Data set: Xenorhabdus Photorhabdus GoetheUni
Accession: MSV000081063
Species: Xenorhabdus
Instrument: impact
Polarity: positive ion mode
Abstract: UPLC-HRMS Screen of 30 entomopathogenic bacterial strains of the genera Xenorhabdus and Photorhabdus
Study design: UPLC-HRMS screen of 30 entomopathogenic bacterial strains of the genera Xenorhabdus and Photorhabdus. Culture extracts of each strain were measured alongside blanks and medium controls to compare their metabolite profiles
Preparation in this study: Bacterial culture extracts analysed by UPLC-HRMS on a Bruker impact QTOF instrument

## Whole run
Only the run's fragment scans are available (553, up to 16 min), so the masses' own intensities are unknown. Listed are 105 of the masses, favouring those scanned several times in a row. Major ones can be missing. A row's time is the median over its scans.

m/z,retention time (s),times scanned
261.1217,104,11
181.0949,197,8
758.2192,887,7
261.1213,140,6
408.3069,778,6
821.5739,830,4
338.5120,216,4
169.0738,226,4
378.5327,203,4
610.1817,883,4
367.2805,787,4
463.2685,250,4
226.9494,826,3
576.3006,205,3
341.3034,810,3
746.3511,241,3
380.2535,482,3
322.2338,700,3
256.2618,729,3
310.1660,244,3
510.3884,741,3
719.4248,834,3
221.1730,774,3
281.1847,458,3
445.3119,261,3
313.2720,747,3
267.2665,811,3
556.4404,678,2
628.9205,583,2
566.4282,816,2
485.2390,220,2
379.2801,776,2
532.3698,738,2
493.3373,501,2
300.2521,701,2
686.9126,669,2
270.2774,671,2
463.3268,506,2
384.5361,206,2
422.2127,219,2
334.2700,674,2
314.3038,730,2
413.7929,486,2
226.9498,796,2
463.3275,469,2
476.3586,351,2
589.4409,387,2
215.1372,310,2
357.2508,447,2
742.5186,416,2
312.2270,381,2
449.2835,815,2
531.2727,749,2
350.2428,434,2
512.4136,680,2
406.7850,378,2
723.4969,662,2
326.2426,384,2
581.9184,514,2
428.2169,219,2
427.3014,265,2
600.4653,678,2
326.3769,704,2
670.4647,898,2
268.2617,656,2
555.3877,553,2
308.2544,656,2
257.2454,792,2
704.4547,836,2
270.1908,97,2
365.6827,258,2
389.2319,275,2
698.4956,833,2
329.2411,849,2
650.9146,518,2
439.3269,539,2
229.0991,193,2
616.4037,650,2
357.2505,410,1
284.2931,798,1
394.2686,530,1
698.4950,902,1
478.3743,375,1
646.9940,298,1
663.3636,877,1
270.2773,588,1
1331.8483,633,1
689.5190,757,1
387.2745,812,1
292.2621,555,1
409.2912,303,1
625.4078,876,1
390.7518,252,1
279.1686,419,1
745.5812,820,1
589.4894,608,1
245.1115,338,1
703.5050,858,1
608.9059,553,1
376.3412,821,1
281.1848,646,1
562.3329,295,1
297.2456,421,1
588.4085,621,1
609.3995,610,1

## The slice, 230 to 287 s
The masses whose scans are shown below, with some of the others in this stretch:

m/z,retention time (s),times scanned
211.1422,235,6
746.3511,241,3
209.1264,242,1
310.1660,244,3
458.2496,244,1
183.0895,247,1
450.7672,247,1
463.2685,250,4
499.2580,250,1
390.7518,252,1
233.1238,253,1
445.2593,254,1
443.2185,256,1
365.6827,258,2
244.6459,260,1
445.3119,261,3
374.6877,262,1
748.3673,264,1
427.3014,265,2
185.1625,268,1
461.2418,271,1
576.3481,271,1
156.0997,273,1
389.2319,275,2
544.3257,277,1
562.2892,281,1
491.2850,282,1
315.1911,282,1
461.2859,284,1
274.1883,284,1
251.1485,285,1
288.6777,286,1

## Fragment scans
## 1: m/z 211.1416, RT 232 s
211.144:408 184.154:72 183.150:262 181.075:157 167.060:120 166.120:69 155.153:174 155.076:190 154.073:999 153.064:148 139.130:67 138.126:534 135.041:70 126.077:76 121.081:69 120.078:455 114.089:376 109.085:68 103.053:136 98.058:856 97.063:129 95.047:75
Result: Composition C11H19N2O2+; not identified further.

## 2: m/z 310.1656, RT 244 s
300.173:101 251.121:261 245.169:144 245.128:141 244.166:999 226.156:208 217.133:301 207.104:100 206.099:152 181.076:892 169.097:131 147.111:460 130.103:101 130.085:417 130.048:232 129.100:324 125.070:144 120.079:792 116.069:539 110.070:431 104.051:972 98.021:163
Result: Small ions: 116.069 C5H10NO2+.

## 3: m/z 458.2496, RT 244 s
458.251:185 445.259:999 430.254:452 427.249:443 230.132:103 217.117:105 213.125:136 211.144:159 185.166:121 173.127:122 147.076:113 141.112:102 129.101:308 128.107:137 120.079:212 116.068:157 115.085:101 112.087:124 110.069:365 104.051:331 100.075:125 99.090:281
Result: Neutral losses: CO to 430.254. Small ions: 116.068 C5H10NO2+, 115.085 C5H11N2O+, 99.090 C5H11N2+.

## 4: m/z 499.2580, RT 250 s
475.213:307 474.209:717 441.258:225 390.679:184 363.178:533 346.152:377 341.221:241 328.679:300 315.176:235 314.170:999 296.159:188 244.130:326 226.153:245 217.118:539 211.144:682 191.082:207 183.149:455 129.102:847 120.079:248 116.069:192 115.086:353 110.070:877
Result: Small ions: 116.069 C5H10NO2+, 115.086 C5H11N2O+.

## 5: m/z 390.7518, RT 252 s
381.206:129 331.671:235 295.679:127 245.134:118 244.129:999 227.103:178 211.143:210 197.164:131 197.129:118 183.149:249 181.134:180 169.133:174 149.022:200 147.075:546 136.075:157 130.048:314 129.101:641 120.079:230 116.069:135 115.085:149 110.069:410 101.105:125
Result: Small ions: 116.069 C5H10NO2+, 115.085 C5H11N2O+, 101.105 C5H13N2+.

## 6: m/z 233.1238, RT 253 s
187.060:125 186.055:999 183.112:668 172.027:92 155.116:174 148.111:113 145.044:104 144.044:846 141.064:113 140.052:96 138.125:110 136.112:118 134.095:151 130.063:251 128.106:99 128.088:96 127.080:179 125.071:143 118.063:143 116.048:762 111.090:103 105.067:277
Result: Best ion formula, uncertain: C11H18N2NaO2+. Another ion of the same compound would help confirm this.

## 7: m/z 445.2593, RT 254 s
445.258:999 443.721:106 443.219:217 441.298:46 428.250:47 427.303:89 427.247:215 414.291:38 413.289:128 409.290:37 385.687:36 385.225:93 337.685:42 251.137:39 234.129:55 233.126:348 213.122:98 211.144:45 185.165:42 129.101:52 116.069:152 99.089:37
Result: Neutral losses: H2O to 427.247. Small ions: 116.069 C5H10NO2+, 99.089 C5H11N2+.

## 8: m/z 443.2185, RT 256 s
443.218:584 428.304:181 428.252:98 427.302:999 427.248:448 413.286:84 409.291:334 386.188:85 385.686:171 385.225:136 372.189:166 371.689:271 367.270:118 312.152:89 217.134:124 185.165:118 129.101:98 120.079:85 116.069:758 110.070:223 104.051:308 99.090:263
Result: Small ions: 116.069 C5H10NO2+, 99.090 C5H11N2+.

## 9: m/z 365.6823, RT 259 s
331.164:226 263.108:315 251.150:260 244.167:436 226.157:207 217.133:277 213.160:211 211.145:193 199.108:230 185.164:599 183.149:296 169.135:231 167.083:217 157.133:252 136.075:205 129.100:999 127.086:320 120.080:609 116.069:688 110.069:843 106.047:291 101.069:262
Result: Small ions: 116.069 C5H10NO2+, 106.047 C3H8NO3+, 101.069 C4H9N2O+.

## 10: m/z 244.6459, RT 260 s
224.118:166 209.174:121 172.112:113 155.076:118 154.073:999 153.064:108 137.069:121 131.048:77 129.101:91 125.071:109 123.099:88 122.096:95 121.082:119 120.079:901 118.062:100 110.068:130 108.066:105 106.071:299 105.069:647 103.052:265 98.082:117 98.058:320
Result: No confident match or formula.

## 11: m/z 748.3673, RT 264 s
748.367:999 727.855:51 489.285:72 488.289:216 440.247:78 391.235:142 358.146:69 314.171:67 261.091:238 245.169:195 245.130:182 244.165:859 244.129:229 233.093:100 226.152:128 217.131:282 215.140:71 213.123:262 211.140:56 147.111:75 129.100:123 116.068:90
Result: [M+H]+ of C35H53N7O9S; a weak lead is CSCCC(NC(=O)C(N)CCC(=O)O)C(=O)N1CCCC1C(=O)NC(Cc1ccccc1)C(=O)N1CCCC1C(=O)NC(CCCCN)C(=O)O or something close to it.
Candidates for C35H53N7O9S [M+H]+, with the chance of each: CSCCC(NC(=O)C(N)CCC(=O)O)C(=O)N1CCCC1C(=O)NC(Cc1ccccc1)C(=O)N1CCCC1C(=O)NC(CCCCN)C(=O)O (0.38) | CSCCC(N)C(=O)NC(CCC(=O)O)C(=O)N1CCCC1C(=O)NC(Cc1ccccc1)C(=O)N1CCCC1C(=O)NC(CCCCN)C(=O)O (in silico) (0.04) | none of these (0.58)

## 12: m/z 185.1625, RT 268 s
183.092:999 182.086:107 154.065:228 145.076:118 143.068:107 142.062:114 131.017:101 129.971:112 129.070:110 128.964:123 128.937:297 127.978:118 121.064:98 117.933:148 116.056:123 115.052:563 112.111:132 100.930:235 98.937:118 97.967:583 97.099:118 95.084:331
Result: Best ion formula, uncertain: C10H21N2O+. This scan alone may not settle the call. Some main peaks are unassigned, so the spectrum may be mixed.

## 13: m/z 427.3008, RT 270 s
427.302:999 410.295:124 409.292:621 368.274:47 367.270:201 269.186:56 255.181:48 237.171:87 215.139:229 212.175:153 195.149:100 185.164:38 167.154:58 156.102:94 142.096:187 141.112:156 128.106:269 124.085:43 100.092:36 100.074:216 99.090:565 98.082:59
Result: Likely leupeptin, CC(=O)NC(CC(C)C)C(=O)NC(CC(C)C)C(=O)NC(C=O)CCCNC(=N)N or a close isomer (C20H38N6O4, [M+H]+). Likely class: Carboxylic acids and derivatives.
Candidates for C20H38N6O4 [M+H]+, with the chance of each: leupeptin, CC(=O)NC(CC(C)C)C(=O)NC(CC(C)C)C(=O)NC(C=O)CCCNC(=N)N (0.24) | Acetyl-leucyl-isoleucyl-argininal, CCC(C)C(NC(=O)C(CC(C)C)NC(C)=O)C(=O)NC(C=O)CCCNC(=N)N (0.03) | none of these (0.73)

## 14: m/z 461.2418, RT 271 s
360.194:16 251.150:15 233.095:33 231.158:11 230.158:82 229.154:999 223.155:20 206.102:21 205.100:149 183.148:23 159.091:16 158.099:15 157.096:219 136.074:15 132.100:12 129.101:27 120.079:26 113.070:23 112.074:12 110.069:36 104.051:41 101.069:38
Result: Composition C20H37N4O6S+; not identified further.

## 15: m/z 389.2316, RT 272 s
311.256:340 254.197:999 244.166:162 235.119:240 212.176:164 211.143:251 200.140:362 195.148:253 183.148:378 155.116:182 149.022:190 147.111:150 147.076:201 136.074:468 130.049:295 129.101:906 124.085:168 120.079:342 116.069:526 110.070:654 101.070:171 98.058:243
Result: Small ions: 116.069 C5H10NO2+, 101.070 C4H9N2O+.

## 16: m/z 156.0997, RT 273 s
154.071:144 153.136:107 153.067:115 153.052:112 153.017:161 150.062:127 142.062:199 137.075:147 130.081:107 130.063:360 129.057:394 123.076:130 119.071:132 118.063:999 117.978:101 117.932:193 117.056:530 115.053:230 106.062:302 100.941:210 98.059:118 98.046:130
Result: No confident match or formula.

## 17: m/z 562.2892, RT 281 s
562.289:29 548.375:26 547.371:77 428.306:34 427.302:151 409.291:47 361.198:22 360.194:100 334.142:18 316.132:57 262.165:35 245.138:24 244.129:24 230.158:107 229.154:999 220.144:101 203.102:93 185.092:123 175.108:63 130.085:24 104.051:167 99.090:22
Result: Likely formula C24H43N5O8S ([M+H]+, ion C24H44N5O8S+).

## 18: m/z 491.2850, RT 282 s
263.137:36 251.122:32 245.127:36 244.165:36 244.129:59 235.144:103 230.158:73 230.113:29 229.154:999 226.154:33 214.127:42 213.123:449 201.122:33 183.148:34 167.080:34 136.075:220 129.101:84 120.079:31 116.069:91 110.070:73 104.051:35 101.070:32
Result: Best ion formula, uncertain: C25H39N4O6+.

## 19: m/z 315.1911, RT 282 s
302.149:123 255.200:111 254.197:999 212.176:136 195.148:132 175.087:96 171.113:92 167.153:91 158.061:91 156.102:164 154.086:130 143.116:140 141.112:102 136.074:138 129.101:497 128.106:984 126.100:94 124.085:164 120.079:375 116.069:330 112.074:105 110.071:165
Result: Formula candidates: C15H27N2O5+ 0.22. Small ions: 154.086 C8H12NO2+, 116.069 C5H10NO2+.

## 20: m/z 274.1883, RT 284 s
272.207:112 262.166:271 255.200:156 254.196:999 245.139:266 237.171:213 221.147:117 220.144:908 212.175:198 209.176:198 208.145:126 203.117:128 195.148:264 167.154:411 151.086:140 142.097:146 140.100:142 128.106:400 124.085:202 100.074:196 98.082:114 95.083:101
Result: Small ions: 167.154 C10H19N2+.

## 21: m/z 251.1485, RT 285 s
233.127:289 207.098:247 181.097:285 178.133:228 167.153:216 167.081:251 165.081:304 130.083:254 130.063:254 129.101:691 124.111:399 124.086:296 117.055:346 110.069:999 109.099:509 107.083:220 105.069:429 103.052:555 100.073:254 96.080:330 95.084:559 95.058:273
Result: Formula candidates: C12H19N4O2+ 0.24.

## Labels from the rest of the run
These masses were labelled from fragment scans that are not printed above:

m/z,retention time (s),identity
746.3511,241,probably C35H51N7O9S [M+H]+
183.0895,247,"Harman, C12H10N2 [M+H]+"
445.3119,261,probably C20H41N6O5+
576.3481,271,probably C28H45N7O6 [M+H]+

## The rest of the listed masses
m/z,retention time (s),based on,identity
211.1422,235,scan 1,C11H19N2O2+
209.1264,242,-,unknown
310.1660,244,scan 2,unknown
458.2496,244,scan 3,unknown
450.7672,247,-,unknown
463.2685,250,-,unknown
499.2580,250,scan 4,unknown
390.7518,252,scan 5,unknown
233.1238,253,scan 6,tentatively C11H18N2NaO2+
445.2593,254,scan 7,unknown
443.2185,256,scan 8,unknown
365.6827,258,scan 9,unknown
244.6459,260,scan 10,unknown
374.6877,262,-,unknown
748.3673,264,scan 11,"tentatively CSCCC(NC(=O)C(N)CCC(=O)O)C(=O)N1CCCC1C(=O)NC(Cc1ccccc1)C(=O)N1CCCC1C(=O)NC(CCCCN)C(=O)O or an isomer, C35H53N7O9S [M+H]+"
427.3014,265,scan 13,"likely leupeptin or an isomer, C20H38N6O4 [M+H]+"
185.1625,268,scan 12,tentatively C10H21N2O+ (the spectrum may be mixed)
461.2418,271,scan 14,C20H37N4O6S+
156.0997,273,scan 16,unknown
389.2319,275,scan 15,unknown
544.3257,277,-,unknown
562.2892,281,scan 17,probably C24H43N5O8S [M+H]+
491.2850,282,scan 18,tentatively C25H39N4O6+
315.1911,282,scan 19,unknown
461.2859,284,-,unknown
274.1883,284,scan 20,unknown
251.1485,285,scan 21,unknown
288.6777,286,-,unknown